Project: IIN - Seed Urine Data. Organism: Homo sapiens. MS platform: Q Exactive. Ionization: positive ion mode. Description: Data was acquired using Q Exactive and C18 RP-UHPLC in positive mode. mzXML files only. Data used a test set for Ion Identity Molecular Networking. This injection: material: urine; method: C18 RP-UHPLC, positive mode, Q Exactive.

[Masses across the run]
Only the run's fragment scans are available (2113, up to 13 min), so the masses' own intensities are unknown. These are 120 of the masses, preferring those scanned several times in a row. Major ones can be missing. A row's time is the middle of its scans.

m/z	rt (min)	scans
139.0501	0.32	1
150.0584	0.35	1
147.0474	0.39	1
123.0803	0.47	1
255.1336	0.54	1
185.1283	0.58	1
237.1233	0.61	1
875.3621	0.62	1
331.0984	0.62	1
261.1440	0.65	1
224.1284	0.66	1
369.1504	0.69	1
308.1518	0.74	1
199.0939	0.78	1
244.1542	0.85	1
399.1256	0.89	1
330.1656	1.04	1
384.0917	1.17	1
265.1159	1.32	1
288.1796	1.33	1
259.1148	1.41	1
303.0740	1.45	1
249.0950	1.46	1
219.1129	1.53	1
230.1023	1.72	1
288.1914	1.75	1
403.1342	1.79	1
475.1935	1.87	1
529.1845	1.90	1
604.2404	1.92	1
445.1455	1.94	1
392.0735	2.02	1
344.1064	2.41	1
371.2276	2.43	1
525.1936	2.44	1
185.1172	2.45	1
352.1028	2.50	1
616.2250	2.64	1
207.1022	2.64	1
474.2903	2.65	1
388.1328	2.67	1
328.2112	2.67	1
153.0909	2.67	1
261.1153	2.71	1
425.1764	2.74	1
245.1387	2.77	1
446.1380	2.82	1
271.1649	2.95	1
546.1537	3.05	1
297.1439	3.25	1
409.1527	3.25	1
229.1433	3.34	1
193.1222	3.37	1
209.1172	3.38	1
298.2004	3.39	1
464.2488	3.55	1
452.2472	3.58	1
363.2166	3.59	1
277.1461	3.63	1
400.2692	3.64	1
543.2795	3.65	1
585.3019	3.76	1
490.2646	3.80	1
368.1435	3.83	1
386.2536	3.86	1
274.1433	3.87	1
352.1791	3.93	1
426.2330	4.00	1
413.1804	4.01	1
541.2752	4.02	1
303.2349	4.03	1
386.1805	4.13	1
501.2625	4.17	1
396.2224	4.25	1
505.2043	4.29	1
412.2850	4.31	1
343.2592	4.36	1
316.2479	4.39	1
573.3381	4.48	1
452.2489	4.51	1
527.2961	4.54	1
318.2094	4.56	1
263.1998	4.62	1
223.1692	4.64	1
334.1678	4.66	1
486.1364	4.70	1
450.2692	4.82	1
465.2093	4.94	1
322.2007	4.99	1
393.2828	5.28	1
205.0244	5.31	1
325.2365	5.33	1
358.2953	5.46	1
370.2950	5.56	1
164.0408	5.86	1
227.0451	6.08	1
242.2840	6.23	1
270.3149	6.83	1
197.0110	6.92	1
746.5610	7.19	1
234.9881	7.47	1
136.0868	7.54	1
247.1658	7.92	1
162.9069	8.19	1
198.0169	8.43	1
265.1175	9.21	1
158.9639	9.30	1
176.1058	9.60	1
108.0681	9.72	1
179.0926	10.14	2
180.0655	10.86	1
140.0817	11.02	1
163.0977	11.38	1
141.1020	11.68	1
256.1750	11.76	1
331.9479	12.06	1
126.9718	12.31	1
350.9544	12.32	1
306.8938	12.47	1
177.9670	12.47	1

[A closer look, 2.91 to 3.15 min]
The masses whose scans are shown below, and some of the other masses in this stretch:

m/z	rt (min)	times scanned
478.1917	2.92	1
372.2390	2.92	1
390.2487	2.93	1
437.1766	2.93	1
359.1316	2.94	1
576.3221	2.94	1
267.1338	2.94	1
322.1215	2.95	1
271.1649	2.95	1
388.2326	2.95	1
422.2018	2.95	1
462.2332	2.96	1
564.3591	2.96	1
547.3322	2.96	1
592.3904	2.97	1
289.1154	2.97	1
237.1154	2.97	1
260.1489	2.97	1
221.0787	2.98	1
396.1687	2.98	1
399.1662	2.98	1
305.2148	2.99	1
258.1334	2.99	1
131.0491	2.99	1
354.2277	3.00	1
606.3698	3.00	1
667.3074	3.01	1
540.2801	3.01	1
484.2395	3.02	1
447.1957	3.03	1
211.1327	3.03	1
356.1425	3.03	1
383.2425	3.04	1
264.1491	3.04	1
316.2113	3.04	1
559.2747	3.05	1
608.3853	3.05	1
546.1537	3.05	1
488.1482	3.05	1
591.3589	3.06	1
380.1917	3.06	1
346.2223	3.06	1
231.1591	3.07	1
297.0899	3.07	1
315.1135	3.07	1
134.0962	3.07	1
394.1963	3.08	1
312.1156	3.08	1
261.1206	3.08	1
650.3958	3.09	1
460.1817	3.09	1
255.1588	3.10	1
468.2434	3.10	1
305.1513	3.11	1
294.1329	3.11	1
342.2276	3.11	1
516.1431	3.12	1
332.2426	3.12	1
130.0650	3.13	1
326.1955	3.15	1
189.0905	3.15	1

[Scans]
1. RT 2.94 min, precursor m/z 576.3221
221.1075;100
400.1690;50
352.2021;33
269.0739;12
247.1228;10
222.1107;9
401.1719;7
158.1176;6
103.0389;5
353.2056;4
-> Best ion formula, uncertain: C24H50NO14+. A better scan would help confirm this. Much of the strong signal is not assigned to this ion.

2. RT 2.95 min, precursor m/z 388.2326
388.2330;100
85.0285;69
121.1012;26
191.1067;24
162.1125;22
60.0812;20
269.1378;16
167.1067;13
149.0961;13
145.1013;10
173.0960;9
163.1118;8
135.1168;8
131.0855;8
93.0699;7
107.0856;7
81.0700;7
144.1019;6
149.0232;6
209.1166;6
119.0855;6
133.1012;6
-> C19H34NO7+; most likely C19H33NO7 as [M+H]+. No structure assigned. Confidence 0.96. Class: Fatty Acyls.
Assigned peaks: 60.0812 C3H10N+ | 81.0700 C6H9+ | 85.0285 C4H5O2+ | 93.0699 C7H9+ | 107.0856 C8H11+ | 119.0855 C9H11+ | 121.1012 C9H13+ | 131.0855 C10H11+ | 133.1012 C10H13+ | 135.1168 C10H15+ | 144.1019 C7H14NO2+ | 145.1013 C11H13+ | 149.0232 C8H5O3+ | 149.0961 C10H13O+ | 162.1125 C7H16NO3+ | 163.1118 C11H15O+ | 167.1067 C10H15O2+ | 173.0960 C12H13O+ | 191.1067 C12H15O2+ | 209.1166 C12H17O3+ | 269.1378 C14H21O5+ | 388.2330 C19H34NO7+ (precursor)

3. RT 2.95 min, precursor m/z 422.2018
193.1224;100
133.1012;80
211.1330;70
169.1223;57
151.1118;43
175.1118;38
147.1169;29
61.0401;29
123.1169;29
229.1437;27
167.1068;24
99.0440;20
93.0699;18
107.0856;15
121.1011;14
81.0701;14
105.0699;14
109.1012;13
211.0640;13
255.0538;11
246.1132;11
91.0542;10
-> Best ion formula, uncertain: C18H32NO10+. The call may need more than this one scan. Confidence 0.58.
Assigned peaks: 81.0701 C6H9+ | 91.0542 C7H7+ | 93.0699 C7H9+ | 99.0440 C5H7O2+ | 105.0699 C8H9+ | 107.0856 C8H11+ | 109.1012 C8H13+ | 121.1011 C9H13+ | 123.1169 C9H15+ | 133.1012 C10H13+ | 147.1169 C11H15+ | 151.1118 C10H15O+ | 167.1068 C10H15O2+ | 169.1223 C10H17O2+ | 175.1118 C12H15O+ | 193.1224 C12H17O2+ | 211.1330 C12H19O3+ | 229.1437 C12H21O4+

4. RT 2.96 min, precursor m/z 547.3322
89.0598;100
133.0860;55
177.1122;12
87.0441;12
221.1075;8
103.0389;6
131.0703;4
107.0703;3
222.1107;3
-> [M+H]+ of C24H50O13, probably dodecaethylene glycol, OCCOCCOCCOCCOCCOCCOCCOCCOCCOCCOCCOCCO. Confidence 0.83. Class: Organooxygen compounds.
Possible structures for C24H50O13 [M+H]+ (probability): dodecaethylene glycol, OCCOCCOCCOCCOCCOCCOCCOCCOCCOCCOCCOCCO, p=0.83 | not listed, p=0.17
Assigned peaks: 87.0441 C4H7O2+ | 89.0598 C4H9O2+ (piece *CCOCCO) | 103.0389 C4H7O3+ | 133.0860 C6H13O3+ (piece *CCOCCOCCO) | 177.1122 C8H17O4+ (piece *CCOCCOCCOCCO)

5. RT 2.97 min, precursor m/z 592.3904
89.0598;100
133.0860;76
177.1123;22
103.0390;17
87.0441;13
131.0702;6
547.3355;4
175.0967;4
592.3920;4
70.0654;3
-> C26H58NO13+; most likely C26H54O13 as [M+NH4]+. No structure assigned. Confidence 0.76. Class: Organooxygen compounds.
Possible structures for C26H54O13 [M+NH4]+ (probability): CCOCCOCCOCCOCCOCCOCCOCCOCCOCCOCCOCCOCCO, p=0.43 | OCCOCCOCCOCCOCCOCCCCOCCOCCOCCOCCOCCOCCO, p=0.05 | not listed, p=0.52
Assigned peaks: 87.0441 C4H7O2+ | 89.0598 C4H9O2+ | 103.0390 C4H7O3+ | 131.0702 C6H11O3+ | 133.0860 C6H13O3+ | 177.1123 C8H17O4+ | 592.3920 C26H58NO13+ (precursor)

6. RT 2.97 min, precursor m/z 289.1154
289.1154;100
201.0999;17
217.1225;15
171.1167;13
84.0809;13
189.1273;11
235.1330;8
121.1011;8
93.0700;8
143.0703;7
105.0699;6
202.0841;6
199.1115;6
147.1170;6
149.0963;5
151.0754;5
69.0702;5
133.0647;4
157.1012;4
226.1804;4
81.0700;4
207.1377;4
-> C13H18N2NaO4+; most likely C13H18N2O4 as [M+Na]+. No structure assigned. Confidence 0.76. Class: Carboxylic acids and derivatives.
Assigned peaks: 69.0702 C5H9+ | 81.0700 C6H9+ | 84.0809 C5H10N+ | 93.0700 C7H9+ | 105.0699 C8H9+ | 121.1011 C9H13+ | 133.0647 C9H9O+ | 143.0703 C7H11O3+ | 147.1170 C11H15+ | 149.0963 C10H13O+ | 151.0754 C9H11O2+ | 157.1012 C12H13+ | 201.0999 C10H14N2NaO+ loss of C3H4O3 | 202.0841 C10H13NNaO2+ loss of C3H5NO2 | 289.1154 C13H18N2NaO4+ (precursor)

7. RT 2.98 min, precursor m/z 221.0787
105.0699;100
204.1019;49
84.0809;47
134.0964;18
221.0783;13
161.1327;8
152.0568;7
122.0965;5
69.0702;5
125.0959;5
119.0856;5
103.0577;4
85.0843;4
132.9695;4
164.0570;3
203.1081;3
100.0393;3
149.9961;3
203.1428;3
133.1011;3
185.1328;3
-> Small ions: 105.0699 C8H9+, 84.0809 C5H10N+. Often a marker: 84.0809 (lysine or pipecolate immonium); isomers are possible.

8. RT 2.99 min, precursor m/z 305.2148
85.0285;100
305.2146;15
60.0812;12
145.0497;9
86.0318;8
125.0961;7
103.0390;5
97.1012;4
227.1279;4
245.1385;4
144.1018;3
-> A weak lead: CAR 8:0;O, C15H29NO5, [M+H]+. What was isolated is the M+1 isotope of that ion. Confidence 0.62.

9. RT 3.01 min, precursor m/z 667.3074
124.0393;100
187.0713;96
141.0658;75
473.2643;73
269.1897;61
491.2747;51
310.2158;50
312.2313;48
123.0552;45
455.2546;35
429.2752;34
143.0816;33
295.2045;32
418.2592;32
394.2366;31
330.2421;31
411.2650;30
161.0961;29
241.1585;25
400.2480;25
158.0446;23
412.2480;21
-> Precursor loses C6H8O6 to 491.2747. Small ions: 143.0816 C6H11N2O2+, 141.0658 C6H9N2O2+, 124.0393 C6H6NO2+, 123.0552 C6H7N2O+. Formula candidates: C32H47N2O13+, score 0.19.

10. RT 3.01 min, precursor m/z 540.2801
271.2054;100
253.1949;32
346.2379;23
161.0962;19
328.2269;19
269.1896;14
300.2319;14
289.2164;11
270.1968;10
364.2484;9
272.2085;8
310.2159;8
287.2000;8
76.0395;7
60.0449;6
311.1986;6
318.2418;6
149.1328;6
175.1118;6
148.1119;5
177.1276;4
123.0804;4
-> Best ion formula, uncertain: C27H42NO10+. Confidence 0.63.
Assigned peaks: 60.0449 C2H6NO+ | 76.0395 C2H6NO2+ | 148.1119 C10H14N+ | 149.1328 C11H17+ | 161.0962 C11H13O+ | 175.1118 C12H15O+ | 177.1276 C12H17O+ | 253.1949 C19H25+ | 269.1896 C19H25O+ | 270.1968 C19H26O+• | 271.2054 C19H27O+ | 287.2000 C19H27O2+ | 289.2164 C19H29O2+ | 300.2319 C20H30NO+ | 310.2159 C21H28NO+ | 318.2418 C20H32NO2+ | 328.2269 C21H30NO2+ | 346.2379 C21H32NO3+ | 364.2484 C21H34NO4+

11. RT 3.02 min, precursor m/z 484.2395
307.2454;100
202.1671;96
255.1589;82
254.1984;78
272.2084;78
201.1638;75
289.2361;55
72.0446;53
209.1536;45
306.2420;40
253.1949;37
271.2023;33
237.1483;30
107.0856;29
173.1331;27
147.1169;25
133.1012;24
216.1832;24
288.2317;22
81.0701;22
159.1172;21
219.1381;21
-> Best ion formula, uncertain: C20H38NO12+. A better scan would help confirm this. Confidence 0.90.
Assigned peaks: 81.0701 C6H9+ | 107.0856 C8H11+ | 133.1012 C10H13+ | 147.1169 C11H15+ | 159.1172 C12H15+ | 173.1331 C13H17+ | 201.1638 C15H21+ | 209.1536 C13H21O2+ | 219.1381 C14H19O2+ | 237.1483 C14H21O3+ | 253.1949 C19H25+ | 255.1589 C14H23O4+ | 289.2361 C16H33O4+

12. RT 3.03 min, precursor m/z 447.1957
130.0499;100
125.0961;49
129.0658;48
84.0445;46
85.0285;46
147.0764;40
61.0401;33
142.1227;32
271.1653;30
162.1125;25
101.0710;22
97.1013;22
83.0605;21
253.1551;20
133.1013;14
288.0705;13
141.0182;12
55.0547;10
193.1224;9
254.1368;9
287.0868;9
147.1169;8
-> C19H31N2O10+; most likely C19H30N2O10 as [M+H]+. No structure assigned. Confidence 0.81. Class: Carboxylic acids and derivatives.
Assigned peaks: 55.0547 C4H7+ | 83.0605 C4H7N2+ | 84.0445 C4H6NO+ | 85.0285 C4H5O2+ | 97.1013 C7H13+ | 101.0710 C4H9N2O+ | 125.0961 C8H13O+ | 129.0658 C5H9N2O2+ | 130.0499 C5H8NO3+ | 133.1013 C10H13+ | 141.0182 C6H5O4+ | 142.1227 C8H16NO+ | 147.0764 C5H11N2O3+ | 147.1169 C11H15+ | 162.1125 C7H16NO3+ | 193.1224 C12H17O2+ | 253.1551 C13H21N2O3+ | 271.1653 C13H23N2O4+ | 287.0868 C11H15N2O7+ | 288.0705 C11H14NO8+

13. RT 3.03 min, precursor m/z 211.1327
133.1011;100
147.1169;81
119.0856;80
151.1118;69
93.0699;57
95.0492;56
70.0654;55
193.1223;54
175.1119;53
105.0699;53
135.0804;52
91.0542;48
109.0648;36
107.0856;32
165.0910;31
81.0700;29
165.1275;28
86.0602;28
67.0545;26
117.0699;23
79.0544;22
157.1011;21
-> Precursor loses H2O to 193.1223, 2 H2O to 175.1119, C2H4O2 to 151.1118, CH2O2 + H2O to 147.1169. Small ions: 165.1275 C11H17O+, 151.1118 C10H15O+, 147.1169 C11H15+, 135.0804 C9H11O+, 133.1011 C10H13+, 119.0856 C9H11+, 109.0648 C7H9O+, 107.0856 C8H11+, 105.0699 C8H9+, 95.0492 C6H7O+, 93.0699 C7H9+, 91.0542 C7H7+, 81.0700 C6H9+, 79.0544 C6H7+, 67.0545 C5H7+. Often a marker: 91.0542 (benzyl or tropylium); isomers are possible.

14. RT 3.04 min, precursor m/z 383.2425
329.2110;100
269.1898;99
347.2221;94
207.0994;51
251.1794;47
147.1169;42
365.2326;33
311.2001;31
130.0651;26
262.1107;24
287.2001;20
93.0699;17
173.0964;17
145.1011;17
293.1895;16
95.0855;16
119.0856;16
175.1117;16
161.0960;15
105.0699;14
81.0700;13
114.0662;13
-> Precursor loses H2O to 365.2326, 2 H2O to 347.2221, 3 H2O to 329.2110. Formula candidates: C21H35O6+, score 0.86. If C21H35O6+: fragments: 365.2326 C21H33O5+, 347.2221 C21H31O4+, 329.2110 C21H29O3+, 311.2001 C21H27O2+, 293.1895 C21H25O+, 287.2001 C19H27O2+, 269.1898 C19H25O+, 251.1794 C19H23+, 175.1117 C12H15O+, 173.0964 C12H13O+, 161.0960 C11H13O+, 147.1169 C11H15+, 145.1011 C11H13+, 119.0856 C9H11+, 105.0699 C8H9+, 95.0855 C7H11+, 93.0699 C7H9+, 81.0700 C6H9+.

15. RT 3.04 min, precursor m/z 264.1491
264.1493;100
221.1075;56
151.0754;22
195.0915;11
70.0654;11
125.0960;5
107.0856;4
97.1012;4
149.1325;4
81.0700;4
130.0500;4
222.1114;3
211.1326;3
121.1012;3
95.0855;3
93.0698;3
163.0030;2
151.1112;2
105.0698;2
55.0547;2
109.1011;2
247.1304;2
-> Best ion formula, uncertain: C17H18N3+. Confidence 0.59.
Assigned peaks: 70.0654 C4H8N+ | 81.0700 C6H9+ | 93.0698 C7H9+ | 95.0855 C7H11+ | 97.1012 C7H13+ | 107.0856 C8H11+ | 121.1012 C9H13+ | 195.0915 C13H11N2+ loss of C4H7N | 221.1075 C15H13N2+ loss of C2H5N | 264.1493 C17H18N3+ (precursor)

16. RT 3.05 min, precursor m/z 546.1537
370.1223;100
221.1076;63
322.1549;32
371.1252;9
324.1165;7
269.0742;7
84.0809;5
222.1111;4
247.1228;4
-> Precursor loses C6H8O6 to 370.1223. Small ions: 84.0809 C5H10N+. Formula candidates: C25H28N3O9S+, score 0.13.

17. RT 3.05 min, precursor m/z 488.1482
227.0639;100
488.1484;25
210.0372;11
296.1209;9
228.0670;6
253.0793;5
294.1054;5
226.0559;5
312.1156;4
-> Formula candidates: C23H26N3O7S+, score 0.40.

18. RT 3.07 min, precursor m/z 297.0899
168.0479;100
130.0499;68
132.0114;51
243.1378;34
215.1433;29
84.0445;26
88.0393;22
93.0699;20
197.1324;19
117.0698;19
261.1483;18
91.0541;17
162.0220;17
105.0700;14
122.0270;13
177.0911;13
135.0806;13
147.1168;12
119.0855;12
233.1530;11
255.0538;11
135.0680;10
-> Precursor loses C5H7NO3 to 168.0479. Small ions: 147.1168 C11H15+, 135.0806 C9H11O+, 130.0499 C5H8NO3+, 119.0855 C9H11+, 117.0698 C9H9+, 105.0700 C8H9+, 93.0699 C7H9+, 91.0541 C7H7+, 88.0393 C3H6NO2+, 84.0445 C4H6NO+. Often a marker: 91.0541 (benzyl or tropylium), 84.0445 (glutamate or glutamine fragment); isomers are possible. Formula candidates: C13H17N2O4S+, score 0.34.

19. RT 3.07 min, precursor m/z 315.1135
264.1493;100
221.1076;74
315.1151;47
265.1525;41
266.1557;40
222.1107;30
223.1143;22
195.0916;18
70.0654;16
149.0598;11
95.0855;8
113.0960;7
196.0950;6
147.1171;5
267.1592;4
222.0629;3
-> Small ions: 113.0960 C7H13O+, 95.0855 C7H11+, 70.0654 C4H8N+. Often a marker: 70.0654 (proline immonium); isomers are possible.

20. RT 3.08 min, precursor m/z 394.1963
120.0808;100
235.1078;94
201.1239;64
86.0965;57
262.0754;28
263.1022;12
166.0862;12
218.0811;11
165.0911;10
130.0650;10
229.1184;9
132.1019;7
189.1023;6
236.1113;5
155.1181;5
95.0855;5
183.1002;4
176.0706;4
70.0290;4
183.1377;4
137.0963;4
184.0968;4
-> [M+H]+ of C19H27N3O6; a weak lead is Leu-Phe-Asp, CC(C)CC(N)C(=O)NC(Cc1ccccc1)C(=O)NC(CC(=O)O)C(=O)O or something close to it. Confidence 0.52.
Assigned peaks: 70.0290 C3H4NO+ | 86.0965 C5H12N+ | 95.0855 C7H11+ | 120.0808 C8H10N+ | 130.0650 C9H8N+ | 132.1019 C6H14NO2+ | 155.1181 C8H15N2O+ | 165.0911 C10H13O2+ | 166.0862 C9H12NO2+ | 176.0706 C10H10NO2+ | 183.1377 C11H19O2+ | 189.1023 C11H13N2O+ | 201.1239 C9H17N2O3+ | 218.0811 C12H12NO3+ | 229.1184 C10H17N2O4+ | 235.1078 C12H15N2O3+ | 263.1022 C13H15N2O4+

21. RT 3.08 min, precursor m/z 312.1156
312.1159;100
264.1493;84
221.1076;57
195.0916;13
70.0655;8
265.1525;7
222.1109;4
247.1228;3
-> [M+H]+ of C17H17N3OS; a weak lead is 6-piperazin-1-ylbenzo[b][1,4]benzothiazepine 11-oxide, O=S1c2ccccc2N=C(N2CCNCC2)c2ccccc21 or something close to it. Confidence 0.53. Class: Benzothiazepines.
Possible structures for C17H17N3OS [M+H]+ (probability): 6-piperazin-1-ylbenzo[b][1,4]benzothiazepine 11-oxide, O=S1c2ccccc2N=C(N2CCNCC2)c2ccccc21, p=0.45 | not listed, p=0.55
Assigned peaks: 70.0655 C4H8N+ | 195.0916 C13H11N2+ | 221.1076 C15H13N2+ loss of C2H5NOS | 264.1493 C17H18N3+ loss of OS | 312.1159 C17H18N3OS+ (precursor)

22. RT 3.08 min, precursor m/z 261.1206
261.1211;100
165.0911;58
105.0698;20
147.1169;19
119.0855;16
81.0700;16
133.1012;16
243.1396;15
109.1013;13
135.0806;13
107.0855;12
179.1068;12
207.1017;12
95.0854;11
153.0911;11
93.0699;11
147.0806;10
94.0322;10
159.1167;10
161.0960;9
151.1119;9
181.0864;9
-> C12H18N2NaO3+; most likely C12H18N2O3 as [M+Na]+. No structure assigned. This ion alone may not settle the call. Confidence 0.77.
Assigned peaks: 81.0700 C6H9+ | 93.0699 C7H9+ | 95.0854 C7H11+ | 105.0698 C8H9+ | 107.0855 C8H11+ | 109.1013 C8H13+ | 119.0855 C9H11+ | 133.1012 C10H13+ | 135.0806 C9H11O+ | 147.0806 C10H11O+ | 147.1169 C11H15+ | 151.1119 C10H15O+ | 153.0911 C9H13O2+ | 161.0960 C11H13O+ | 165.0911 C10H13O2+ loss of C2H5N2NaO | 179.1068 C11H15O2+ loss of CH3N2NaO | 181.0864 C10H13O3+ loss of C2H5N2Na | 207.1017 C12H15O3+ loss of H3N2Na | 261.1211 C12H18N2NaO3+ (precursor)

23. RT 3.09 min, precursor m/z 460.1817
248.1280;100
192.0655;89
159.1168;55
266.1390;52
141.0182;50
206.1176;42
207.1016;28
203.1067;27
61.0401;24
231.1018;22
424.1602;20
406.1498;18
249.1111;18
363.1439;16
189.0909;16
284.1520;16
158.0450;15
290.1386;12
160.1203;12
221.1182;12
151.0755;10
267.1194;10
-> Best ion formula, uncertain: C20H30NO11+. Confidence 0.61.
Assigned peaks: 141.0182 C6H5O4+ | 151.0755 C9H11O2+ | 158.0450 C6H8NO4+ | 159.1168 C12H15+ | 189.0909 C12H13O2+ | 192.0655 C10H10NO3+ | 203.1067 C13H15O2+ | 206.1176 C12H16NO2+ | 207.1016 C12H15O3+ | 221.1182 C13H17O3+ | 231.1018 C14H15O3+ | 248.1280 C14H18NO3+ | 249.1111 C14H17O4+ | 266.1390 C14H20NO4+ | 290.1386 C16H20NO4+ | 363.1439 C19H23O7+ | 406.1498 C20H24NO8+ loss of 3 H2O | 424.1602 C20H26NO9+ loss of 2 H2O

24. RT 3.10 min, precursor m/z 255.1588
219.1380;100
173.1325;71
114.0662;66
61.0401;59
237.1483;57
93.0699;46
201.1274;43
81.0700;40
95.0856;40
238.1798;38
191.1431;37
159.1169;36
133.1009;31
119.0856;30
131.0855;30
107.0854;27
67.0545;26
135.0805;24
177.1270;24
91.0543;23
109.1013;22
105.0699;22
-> C14H23O4+; most likely C14H22O4 as [M+H]+. No structure assigned. Confidence 0.82.
Assigned peaks: 67.0545 C5H7+ | 81.0700 C6H9+ | 91.0543 C7H7+ | 93.0699 C7H9+ | 95.0856 C7H11+ | 105.0699 C8H9+ | 107.0854 C8H11+ | 109.1013 C8H13+ | 119.0856 C9H11+ | 131.0855 C10H11+ | 133.1009 C10H13+ | 135.0805 C9H11O+ | 159.1169 C12H15+ | 173.1325 C13H17+ | 177.1270 C12H17O+ loss of C2H6O3 | 191.1431 C13H19O+ loss of CH2O2 + H2O | 201.1274 C14H17O+ loss of 3 H2O | 219.1380 C14H19O2+ loss of 2 H2O | 237.1483 C14H21O3+ loss of H2O

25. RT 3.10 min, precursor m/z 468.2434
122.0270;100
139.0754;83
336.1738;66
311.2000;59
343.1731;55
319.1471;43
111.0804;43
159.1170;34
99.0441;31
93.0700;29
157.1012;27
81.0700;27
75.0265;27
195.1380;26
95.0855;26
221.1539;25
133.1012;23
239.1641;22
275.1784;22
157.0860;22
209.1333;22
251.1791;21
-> C20H38NO11+; most likely C20H34O11 as [M+NH4]+. No structure assigned. A better scan would help confirm this. Confidence 0.92.
Assigned peaks: 81.0700 C6H9+ | 93.0700 C7H9+ | 95.0855 C7H11+ | 99.0441 C5H7O2+ | 111.0804 C7H11O+ | 133.1012 C10H13+ | 139.0754 C8H11O2+ | 157.0860 C8H13O3+ | 157.1012 C12H13+ | 159.1170 C12H15+ | 195.1380 C12H19O2+ | 209.1333 C16H17+ | 221.1539 C14H21O2+ | 239.1641 C14H23O3+ | 251.1791 C19H23+

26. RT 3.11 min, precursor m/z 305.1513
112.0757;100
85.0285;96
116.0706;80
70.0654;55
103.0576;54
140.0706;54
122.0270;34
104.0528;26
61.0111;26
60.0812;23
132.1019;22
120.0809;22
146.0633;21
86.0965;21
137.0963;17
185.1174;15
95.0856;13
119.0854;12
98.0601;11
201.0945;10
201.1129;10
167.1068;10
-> Formula candidates: C13H25N2O4S+, score 0.53. The first would be C13H24N2O4S as [M+H]+. If C13H25N2O4S+: assigned product ions: 201.1129 C10H17O4+, 201.0945 C10H17O2S+, 185.1174 C10H17O3+, 167.1068 C10H15O2+, 146.0633 C6H12NOS+, 140.0706 C7H10NO2+, 137.0963 C9H13O+, 132.1019 C6H14NO2+, 122.0270 C3H8NO2S+, 120.0809 C8H10N+, 119.0854 C9H11+, 116.0706 C5H10NO2+, 112.0757 C6H10NO+, 104.0528 C4H10NS+, 103.0576 C5H11S+, 98.0601 C5H8NO+, 95.0856 C7H11+, 86.0965 C5H12N+, 85.0285 C4H5O2+, 70.0654 C4H8N+, 61.0111 C2H5S+, 60.0812 C3H10N+.

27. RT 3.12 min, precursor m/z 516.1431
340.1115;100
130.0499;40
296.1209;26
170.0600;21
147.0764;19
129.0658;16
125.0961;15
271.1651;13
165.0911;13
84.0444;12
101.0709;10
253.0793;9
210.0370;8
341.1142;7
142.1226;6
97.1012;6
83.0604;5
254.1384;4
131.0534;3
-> Precursor loses C6H8O6 to 340.1115. Small ions: 147.0764 C5H11N2O3+, 142.1226 C8H16NO+, 130.0499 C5H8NO3+, 129.0658 C5H9N2O2+, 125.0961 C8H13O+, 101.0709 C4H9N2O+, 97.1012 C7H13+, 84.0444 C4H6NO+. Formula candidates: C24H26N3O8S+, score 0.23.

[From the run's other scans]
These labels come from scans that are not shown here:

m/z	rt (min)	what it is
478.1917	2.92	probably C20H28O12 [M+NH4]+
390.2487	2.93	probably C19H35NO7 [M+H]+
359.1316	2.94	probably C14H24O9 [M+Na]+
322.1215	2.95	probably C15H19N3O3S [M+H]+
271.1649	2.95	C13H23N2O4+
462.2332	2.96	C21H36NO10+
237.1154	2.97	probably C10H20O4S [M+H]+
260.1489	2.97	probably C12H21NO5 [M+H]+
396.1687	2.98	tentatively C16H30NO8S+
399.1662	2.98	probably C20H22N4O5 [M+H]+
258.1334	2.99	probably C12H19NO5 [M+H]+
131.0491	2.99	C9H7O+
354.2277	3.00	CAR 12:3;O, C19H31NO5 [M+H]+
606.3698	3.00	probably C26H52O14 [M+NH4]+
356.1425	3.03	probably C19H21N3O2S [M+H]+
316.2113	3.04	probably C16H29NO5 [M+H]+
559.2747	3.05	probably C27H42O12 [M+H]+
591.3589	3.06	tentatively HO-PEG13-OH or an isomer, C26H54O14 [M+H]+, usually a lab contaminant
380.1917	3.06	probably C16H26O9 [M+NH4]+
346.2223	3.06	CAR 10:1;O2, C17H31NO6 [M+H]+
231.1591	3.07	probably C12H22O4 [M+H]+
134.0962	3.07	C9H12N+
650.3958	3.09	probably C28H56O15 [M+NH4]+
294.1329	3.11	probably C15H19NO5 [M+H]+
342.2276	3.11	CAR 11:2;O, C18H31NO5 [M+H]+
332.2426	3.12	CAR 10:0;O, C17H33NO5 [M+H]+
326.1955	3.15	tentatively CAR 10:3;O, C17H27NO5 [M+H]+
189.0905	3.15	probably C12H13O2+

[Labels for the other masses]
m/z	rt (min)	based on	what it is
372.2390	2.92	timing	probably [M+H-H2O]+ of the molecule that gives 390.2487 (C19H35NO7)
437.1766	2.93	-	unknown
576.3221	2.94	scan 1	tentatively C24H50NO14+ (the spectrum may be mixed)
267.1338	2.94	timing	probably [M+H]+ of the molecule that gives 289.1154 (C13H18N2O4)
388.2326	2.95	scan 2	probably C19H33NO7 [M+H]+
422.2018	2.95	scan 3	tentatively C18H32NO10+
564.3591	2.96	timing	probably [M+NH4]+ of the molecule that gives 547.3322 (likely dodecaethylene glycol), usually a lab contaminant
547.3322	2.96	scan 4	likely dodecaethylene glycol, C24H50O13 [M+H]+, usually a lab contaminant
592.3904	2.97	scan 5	probably C26H54O13 [M+NH4]+
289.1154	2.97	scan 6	probably C13H18N2O4 [M+Na]+
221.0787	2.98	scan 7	unknown
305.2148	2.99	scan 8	perhaps an isotope peak of C15H30NO5+
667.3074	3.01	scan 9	unknown
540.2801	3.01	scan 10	tentatively C27H42NO10+
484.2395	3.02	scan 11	tentatively C20H38NO12+
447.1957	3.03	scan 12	probably C19H30N2O10 [M+H]+
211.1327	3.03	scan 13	unknown
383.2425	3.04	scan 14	unknown
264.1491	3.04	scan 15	tentatively C17H18N3+
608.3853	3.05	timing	probably [M+NH4]+ of the molecule that gives 591.3589 (tentatively HO-PEG13-OH or an isomer), usually a lab contaminant
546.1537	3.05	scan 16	unknown
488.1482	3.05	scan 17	unknown
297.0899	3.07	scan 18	unknown
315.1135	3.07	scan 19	unknown
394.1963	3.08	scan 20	tentatively Leu-Phe-Asp or an isomer, C19H27N3O6 [M+H]+
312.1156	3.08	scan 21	tentatively 6-piperazin-1-ylbenzo[b][1,4]benzothiazepine 11-oxide or an isomer, C17H17N3OS [M+H]+
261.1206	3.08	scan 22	probably C12H18N2O3 [M+Na]+
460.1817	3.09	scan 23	tentatively C20H30NO11+
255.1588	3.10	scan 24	probably C14H22O4 [M+H]+
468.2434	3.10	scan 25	probably C20H34O11 [M+NH4]+
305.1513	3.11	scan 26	unknown
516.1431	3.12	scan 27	unknown
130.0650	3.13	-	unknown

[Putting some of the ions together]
- At 2.93 min, 2 masses probably come from one molecule, C19H35NO7: 390.2487 [M+H]+ and 372.2390 [M+H-H2O]+.
- At 2.96 min, 2 masses probably come from one molecule, likely dodecaethylene glycol (C24H50O13), usually a lab contaminant: 547.3322 [M+H]+ and 564.3591 [M+NH4]+.
- At 2.97 min, 2 masses probably come from one molecule, C13H18N2O4: 289.1154 [M+Na]+ and 267.1338 [M+H]+.
- At 3.06 min, 2 masses probably come from one molecule, tentatively HO-PEG13-OH or an isomer (C26H54O14), usually a lab contaminant: 591.3589 [M+H]+ and 608.3853 [M+NH4]+.